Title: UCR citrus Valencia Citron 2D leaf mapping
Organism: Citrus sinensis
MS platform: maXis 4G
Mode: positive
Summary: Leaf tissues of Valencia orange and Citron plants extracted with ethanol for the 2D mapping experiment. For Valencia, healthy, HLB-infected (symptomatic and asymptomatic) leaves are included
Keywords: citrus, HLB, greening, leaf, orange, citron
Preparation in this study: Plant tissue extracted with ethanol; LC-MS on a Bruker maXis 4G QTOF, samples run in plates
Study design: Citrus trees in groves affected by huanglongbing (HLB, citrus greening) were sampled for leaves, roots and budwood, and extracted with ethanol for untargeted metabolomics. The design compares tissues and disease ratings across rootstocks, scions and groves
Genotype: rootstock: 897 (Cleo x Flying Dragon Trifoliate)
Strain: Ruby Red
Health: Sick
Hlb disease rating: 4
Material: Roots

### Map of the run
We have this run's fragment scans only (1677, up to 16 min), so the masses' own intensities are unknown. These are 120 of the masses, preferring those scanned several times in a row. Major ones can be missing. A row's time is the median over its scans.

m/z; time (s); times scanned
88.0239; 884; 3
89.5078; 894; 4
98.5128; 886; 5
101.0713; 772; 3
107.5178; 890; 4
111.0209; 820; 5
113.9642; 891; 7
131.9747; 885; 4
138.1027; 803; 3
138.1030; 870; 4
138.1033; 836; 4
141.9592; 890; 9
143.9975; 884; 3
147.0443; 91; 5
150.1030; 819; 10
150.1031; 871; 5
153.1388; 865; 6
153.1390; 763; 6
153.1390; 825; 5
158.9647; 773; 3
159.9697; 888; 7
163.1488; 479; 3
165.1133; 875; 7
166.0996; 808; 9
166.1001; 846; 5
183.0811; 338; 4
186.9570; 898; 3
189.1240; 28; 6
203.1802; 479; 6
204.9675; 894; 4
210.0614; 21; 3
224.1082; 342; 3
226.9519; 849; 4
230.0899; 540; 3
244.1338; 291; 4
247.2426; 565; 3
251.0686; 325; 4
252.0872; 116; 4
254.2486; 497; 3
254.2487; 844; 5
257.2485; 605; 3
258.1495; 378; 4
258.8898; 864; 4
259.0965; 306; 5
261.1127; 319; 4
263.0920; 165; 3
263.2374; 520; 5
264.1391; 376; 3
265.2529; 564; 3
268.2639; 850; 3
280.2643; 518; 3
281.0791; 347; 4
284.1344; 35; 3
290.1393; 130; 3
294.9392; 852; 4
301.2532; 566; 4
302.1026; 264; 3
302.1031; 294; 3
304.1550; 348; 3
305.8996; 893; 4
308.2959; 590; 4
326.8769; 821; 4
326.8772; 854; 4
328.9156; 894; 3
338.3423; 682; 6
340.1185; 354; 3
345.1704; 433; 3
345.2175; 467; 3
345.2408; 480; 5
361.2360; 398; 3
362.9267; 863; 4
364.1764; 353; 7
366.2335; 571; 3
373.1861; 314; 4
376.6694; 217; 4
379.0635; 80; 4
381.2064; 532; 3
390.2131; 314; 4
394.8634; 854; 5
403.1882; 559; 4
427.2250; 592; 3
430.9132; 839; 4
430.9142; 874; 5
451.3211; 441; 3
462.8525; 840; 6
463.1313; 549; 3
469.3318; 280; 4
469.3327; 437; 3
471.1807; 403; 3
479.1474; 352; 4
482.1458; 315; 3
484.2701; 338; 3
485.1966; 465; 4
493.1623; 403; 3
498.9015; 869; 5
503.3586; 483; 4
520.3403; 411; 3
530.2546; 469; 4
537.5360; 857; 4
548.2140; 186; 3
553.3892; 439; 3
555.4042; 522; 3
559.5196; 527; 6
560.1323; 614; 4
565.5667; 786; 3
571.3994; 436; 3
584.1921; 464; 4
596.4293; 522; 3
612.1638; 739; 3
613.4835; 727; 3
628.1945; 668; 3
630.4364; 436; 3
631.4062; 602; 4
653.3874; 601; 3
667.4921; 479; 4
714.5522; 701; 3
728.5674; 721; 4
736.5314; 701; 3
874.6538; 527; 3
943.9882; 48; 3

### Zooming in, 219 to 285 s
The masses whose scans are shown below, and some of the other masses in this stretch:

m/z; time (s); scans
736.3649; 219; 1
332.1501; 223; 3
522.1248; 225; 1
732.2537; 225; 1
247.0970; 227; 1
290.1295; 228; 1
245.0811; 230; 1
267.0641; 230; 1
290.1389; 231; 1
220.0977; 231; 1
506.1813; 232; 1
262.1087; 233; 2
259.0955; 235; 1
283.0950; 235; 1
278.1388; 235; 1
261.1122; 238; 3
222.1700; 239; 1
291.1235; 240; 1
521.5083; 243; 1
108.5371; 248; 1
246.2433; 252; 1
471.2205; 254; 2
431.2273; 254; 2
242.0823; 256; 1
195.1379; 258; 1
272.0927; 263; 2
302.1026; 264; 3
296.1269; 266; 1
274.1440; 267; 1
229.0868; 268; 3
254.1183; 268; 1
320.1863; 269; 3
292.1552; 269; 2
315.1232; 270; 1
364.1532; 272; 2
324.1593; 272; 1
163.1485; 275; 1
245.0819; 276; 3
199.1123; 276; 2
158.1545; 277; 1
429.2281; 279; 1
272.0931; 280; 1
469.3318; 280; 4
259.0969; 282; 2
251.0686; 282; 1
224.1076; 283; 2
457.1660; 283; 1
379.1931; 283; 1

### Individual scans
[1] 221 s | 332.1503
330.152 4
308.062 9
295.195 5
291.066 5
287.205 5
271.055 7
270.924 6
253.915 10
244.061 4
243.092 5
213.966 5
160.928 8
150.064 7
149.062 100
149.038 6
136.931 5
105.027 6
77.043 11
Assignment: Best ion formula, uncertain: C18H22NO5+. A better scan would help confirm this. Some main peaks are unassigned, so the spectrum may be mixed.

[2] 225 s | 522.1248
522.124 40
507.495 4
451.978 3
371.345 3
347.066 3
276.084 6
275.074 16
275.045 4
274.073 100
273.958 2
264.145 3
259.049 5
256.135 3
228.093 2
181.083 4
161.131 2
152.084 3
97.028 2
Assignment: Tentative formulas, best first: C15H30N3O13P2+, score 0.23.

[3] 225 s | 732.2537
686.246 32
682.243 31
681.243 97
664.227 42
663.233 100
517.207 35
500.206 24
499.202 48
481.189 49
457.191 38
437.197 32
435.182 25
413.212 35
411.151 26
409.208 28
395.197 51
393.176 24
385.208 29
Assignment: Neutral losses: CH2O2 to 686.246. Tentative formulas, best first: C35H42NO16+, score 0.25.

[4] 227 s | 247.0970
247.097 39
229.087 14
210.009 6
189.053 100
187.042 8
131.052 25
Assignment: Likely Diallyl phthalate, C=CCOC(=O)c1ccccc1C(=O)OCC=C or a close isomer (C14H14O4, [M+H]+).
Ranked candidates for C14H14O4 [M+H]+:
- 30% Diallyl phthalate, C=CCOC(=O)c1ccccc1C(=O)OCC=C
- 70% not listed
Peak formulas, by exact mass:
- 247.097 = C14H15O4+ (precursor)
- 229.087 = C14H13O3+ loss of H2O
- 189.053 = C11H9O3+ loss of C3H6O

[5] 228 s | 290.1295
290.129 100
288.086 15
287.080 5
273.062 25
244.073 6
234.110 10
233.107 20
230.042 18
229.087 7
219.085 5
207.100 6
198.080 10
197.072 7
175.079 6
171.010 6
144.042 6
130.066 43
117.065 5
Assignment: Best ion formula, uncertain: C18H16N3O+. A better scan would help confirm this.

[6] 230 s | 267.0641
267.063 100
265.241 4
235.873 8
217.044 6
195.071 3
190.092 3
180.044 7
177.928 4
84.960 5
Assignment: The ion is C14H12NaO4+. This ion alone may not settle the call.

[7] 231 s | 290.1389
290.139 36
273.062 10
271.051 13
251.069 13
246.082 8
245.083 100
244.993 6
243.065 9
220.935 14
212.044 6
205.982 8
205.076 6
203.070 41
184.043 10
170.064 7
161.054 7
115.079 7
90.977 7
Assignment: Best ion formula, uncertain: C16H20NO4+.

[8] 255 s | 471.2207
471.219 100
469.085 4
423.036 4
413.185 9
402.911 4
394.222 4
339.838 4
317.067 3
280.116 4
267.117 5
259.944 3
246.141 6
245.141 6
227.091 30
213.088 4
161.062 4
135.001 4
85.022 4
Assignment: Best ion formula, uncertain: C21H36NaO10+. A better scan would help confirm this.

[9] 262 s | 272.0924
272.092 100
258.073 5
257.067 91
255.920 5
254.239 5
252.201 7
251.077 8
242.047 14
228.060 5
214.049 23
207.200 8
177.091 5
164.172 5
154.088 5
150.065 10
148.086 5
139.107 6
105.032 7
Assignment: C15H14NO4+; most likely C15H13NO4 as [M+H]+. No structure assigned.
Peak formulas, by exact mass:
- 272.092 = C15H14NO4+ (precursor)
- 214.049 = C12H8NO3+ loss of C3H6O
- 105.032 = C7H5O+ loss of C8H9NO3

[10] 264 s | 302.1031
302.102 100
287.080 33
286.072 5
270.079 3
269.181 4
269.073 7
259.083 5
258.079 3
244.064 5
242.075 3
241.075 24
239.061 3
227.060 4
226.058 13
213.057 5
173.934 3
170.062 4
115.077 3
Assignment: Best ion formula, uncertain: C16H16NO5+.
Ranked candidates for C16H15NO5 [M+H]+:
- 24% Citrusinine I, COc1cc(O)c2c(=O)c3cccc(O)c3n(C)c2c1OC
- 7% Citpressine I, COc1cc(O)c2c(=O)c3ccc(O)c(OC)c3n(C)c2c1
- 5% grandisine I, COc1cc(O)c2c(=O)c3ccc(OC)c(O)c3n(C)c2c1
- 64% not listed
Peak formulas, by exact mass:
- 302.102 = C16H16NO5+ (precursor)
- 286.072 = C15H12NO5+ loss of CH4

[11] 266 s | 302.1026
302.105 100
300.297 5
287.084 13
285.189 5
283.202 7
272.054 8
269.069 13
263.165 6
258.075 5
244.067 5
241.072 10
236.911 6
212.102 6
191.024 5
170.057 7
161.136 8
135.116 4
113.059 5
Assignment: Best ion formula, uncertain: C16H16NO5+.

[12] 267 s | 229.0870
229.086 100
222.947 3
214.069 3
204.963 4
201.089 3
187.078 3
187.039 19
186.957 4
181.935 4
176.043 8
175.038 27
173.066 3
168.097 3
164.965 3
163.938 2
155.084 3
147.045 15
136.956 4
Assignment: C14H13O3+; most likely C14H12O3 as [M+H]+. No structure assigned.
Ranked candidates:
- 4% 2-prop-1-en-2-yl-2,3-dihydrofuro[2,3-g]chromen-6-one, C=C(C)C1Cc2cc3oc(=O)ccc3cc2O1 as [M+H]+
- 3% Marmesin, CC(C)(O)C1Cc2cc3ccc(=O)oc3cc2O1 as [M+H-H2O]+
- 3% angenomalin, C=C(C)C1Cc2c(ccc3ccc(=O)oc23)O1 as [M+H]+
- 90% not listed
Peak formulas, by exact mass:
- 229.086 = C14H13O3+ (precursor)
- 187.039 = C11H7O3+ loss of C3H6
- 175.038 = C10H7O3+ loss of C4H6
- 155.084 = C12H11+ loss of C2H2O3
- 147.045 = C9H7O2+ loss of C5H6O

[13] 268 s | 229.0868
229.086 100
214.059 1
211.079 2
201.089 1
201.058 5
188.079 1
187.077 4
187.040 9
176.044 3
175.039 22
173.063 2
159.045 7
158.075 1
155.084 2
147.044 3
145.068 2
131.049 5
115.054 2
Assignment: C14H13O3+; most likely C14H12O3 as [M+H]+. No structure assigned.
Ranked candidates for C14H12O3 [M+H]+:
- 19% Seselin, CC1(C)C=Cc2c(ccc3ccc(=O)oc23)O1
- 11% Xanthyletin, CC1(C)C=Cc2cc3ccc(=O)oc3cc2O1
- 70% not listed
Peak formulas, by exact mass:
- 229.086 = C14H13O3+ (precursor)
- 187.040 = C11H7O3+ loss of C3H6
- 175.039 = C10H7O3+ loss of C4H6
- 159.045 = C10H7O2+ loss of C4H6O
- 155.084 = C12H11+ loss of C2H2O3
- 147.044 = C9H7O2+ loss of C5H6O
- 131.049 = C9H7O+ loss of C5H6O2
- 115.054 = C9H7+ loss of C5H6O3

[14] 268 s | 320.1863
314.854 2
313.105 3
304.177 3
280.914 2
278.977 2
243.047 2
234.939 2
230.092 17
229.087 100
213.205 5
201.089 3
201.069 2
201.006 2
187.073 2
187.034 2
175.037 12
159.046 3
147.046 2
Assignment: Best ion formula, uncertain: C18H26NO4+. A better scan would help confirm this. Some main peaks are unassigned, so the spectrum may be mixed.

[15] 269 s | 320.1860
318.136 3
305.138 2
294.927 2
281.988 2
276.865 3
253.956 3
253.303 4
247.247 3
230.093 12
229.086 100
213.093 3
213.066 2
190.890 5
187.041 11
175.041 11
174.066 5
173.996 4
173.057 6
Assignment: Best ion formula, uncertain: C18H26NO4+. A better scan would help confirm this. Some main peaks are unassigned, so the spectrum may be mixed.

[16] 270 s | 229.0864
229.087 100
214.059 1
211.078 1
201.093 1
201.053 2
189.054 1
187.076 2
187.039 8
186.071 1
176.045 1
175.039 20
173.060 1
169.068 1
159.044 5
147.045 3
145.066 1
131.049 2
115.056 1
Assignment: The ion is C14H13O3+.
Peak formulas, by exact mass:
- 229.087 = C14H13O3+ (precursor)
- 201.093 = C13H13O2+ loss of CO
- 201.053 = C12H9O3+ loss of C2H4
- 189.054 = C11H9O3+ loss of C3H4
- 187.076 = C12H11O2+ loss of C2H2O
- 187.039 = C11H7O3+ loss of C3H6
- 175.039 = C10H7O3+ loss of C4H6
- 173.060 = C11H9O2+ loss of C3H4O
- 159.044 = C10H7O2+ loss of C4H6O
- 147.045 = C9H7O2+ loss of C5H6O
- 131.049 = C9H7O+ loss of C5H6O2

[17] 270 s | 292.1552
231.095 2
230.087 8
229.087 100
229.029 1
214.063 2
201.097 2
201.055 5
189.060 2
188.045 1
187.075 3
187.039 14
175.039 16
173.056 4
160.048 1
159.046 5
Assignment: C16H22NO4+; most likely C16H18O4 as [M+NH4]+. No structure assigned. Likely class: Coumarins and derivatives.
Peak formulas, by exact mass:
- 229.087 = C14H13O3+
- 175.039 = C10H7O3+ loss of C6H15NO

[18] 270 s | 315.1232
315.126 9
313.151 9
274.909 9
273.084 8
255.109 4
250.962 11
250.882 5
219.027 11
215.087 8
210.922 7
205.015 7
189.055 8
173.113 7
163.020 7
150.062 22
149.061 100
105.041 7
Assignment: Tentatively Diethylene glycol dibenzoate, O=C(OCCOCCOC(=O)c1ccccc1)c1ccccc1 (C18H18O5, [M+H]+). A better scan would help confirm this.
Ranked candidates for C18H18O5 [M+H]+:
- 53% Diethylene glycol dibenzoate, O=C(OCCOCCOC(=O)c1ccccc1)c1ccccc1
- 3% 3,9,10-trimethoxypterocarpan, COc1ccc2c(c1)OCC1c3ccc(OC)c(OC)c3OC21
- 44% not listed
Peak formulas, by exact mass:
- 315.126 = C18H19O5+ (precursor)
- 219.027 = C11H7O5+ loss of C7H12
- 189.055 = C11H9O3+ loss of C7H10O2
- 149.061 = C9H9O2+ loss of C9H10O3

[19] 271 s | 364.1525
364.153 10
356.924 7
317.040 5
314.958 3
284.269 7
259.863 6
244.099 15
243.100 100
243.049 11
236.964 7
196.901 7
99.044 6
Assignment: Best ion formula, uncertain: C20H23NNaO4+. A better scan would help confirm this.
Peak formulas, by exact mass:
- 364.153 = C20H23NNaO4+ (precursor)
- 244.099 = C14H14NO3+ loss of C6H9NaO
- 99.044 = C5H7O2+

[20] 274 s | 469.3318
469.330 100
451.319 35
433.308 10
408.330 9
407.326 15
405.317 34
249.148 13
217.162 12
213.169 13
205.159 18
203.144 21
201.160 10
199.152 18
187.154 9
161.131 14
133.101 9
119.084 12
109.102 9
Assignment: The ion is C30H45O4+.

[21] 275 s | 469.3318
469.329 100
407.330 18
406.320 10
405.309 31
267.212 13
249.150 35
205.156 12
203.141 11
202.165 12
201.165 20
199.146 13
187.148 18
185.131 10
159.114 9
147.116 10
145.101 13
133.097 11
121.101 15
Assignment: The ion is C30H45O4+.

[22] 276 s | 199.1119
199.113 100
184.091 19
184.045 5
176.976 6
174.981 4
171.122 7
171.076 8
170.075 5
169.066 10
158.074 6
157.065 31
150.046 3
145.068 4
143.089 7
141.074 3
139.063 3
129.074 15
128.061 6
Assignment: The ion is C14H15O+. A better scan would help confirm this.

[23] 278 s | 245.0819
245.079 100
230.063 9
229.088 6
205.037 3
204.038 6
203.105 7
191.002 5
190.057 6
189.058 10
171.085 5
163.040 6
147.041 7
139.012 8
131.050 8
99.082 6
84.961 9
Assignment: Best ion formula, uncertain: C14H13O4+. A better scan would help confirm this.

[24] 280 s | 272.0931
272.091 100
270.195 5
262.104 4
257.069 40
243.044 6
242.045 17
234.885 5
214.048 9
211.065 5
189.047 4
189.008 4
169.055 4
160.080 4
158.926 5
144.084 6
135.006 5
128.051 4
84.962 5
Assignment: C15H14NO4+; most likely C15H13NO4 as [M+H]+. No structure assigned. A better scan would help confirm this.
Peak formulas, by exact mass:
- 272.091 = C15H14NO4+ (precursor)
- 242.045 = C13H8NO4+ loss of C2H6
- 214.048 = C12H8NO3+ loss of C3H6O

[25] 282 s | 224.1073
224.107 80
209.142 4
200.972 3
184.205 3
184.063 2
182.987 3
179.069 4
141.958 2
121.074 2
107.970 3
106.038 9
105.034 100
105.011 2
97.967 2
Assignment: The ion is C15H14NO+. A better scan would help confirm this.
Peak formulas, by exact mass:
- 224.107 = C15H14NO+ (precursor)
- 105.034 = C7H5O+ loss of C8H9N

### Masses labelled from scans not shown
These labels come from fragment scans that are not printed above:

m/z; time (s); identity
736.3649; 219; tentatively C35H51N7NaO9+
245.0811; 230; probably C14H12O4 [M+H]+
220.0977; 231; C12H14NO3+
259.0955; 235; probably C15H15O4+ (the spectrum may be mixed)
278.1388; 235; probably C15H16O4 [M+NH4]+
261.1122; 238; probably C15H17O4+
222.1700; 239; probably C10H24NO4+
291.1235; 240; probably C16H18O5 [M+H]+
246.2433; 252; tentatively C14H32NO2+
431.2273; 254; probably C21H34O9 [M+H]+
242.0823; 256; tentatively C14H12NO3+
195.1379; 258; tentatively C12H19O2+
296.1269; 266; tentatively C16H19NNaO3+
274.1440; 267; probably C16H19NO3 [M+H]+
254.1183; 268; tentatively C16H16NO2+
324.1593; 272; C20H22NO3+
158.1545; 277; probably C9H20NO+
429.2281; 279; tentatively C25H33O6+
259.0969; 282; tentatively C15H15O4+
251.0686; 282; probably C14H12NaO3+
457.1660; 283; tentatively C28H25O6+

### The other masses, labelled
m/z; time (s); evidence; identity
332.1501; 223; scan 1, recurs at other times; tentatively C18H22NO5+ (the spectrum may be mixed) (perhaps background, or a peak's tail)
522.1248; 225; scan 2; unassigned
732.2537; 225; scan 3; unassigned
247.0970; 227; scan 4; likely Diallyl phthalate or an isomer, C14H14O4 [M+H]+, usually a lab contaminant
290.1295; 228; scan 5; tentatively C18H16N3O+
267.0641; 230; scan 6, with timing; probably [M+Na]+ of the molecule that gives 245.0811 (C14H12O4)
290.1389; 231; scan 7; tentatively C16H20NO4+
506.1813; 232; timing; probably [2M+NH4]+ of the molecule that gives 245.0811 (C14H12O4)
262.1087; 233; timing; probably [M+NH4]+ of the molecule that gives 245.0811 (C14H12O4)
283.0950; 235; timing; probably [M+Na]+ of the molecule that gives 278.1388 (C15H16O4)
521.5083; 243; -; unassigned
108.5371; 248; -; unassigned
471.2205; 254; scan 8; tentatively C21H36NaO10+
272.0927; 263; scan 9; probably C15H13NO4 [M+H]+
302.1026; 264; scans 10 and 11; tentatively C16H16NO5+
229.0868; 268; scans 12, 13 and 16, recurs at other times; probably C14H12O3 [M+H]+ (perhaps background, or a peak's tail)
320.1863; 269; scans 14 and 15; tentatively C18H26NO4+ (the spectrum may be mixed)
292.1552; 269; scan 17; probably C16H18O4 [M+NH4]+
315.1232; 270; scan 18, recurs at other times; tentatively Diethylene glycol dibenzoate, C18H18O5 [M+H]+, usually a lab contaminant (perhaps background, or a peak's tail)
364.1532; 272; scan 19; tentatively C20H23NNaO4+
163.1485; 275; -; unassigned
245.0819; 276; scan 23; tentatively C14H13O4+
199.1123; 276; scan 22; probably C14H15O+
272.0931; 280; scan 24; probably C15H13NO4 [M+H]+
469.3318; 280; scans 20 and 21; probably C30H45O4+
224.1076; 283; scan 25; probably C15H14NO+
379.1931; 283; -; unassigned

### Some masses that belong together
- At 230 s, 4 masses probably come from one molecule, C14H12O4: 245.0811 [M+H]+, 267.0641 [M+Na]+, 262.1087 [M+NH4]+ and 506.1813 [2M+NH4]+.
- At 235 s, 2 masses probably come from one molecule, C15H16O4: 278.1388 [M+NH4]+ and 283.0950 [M+Na]+.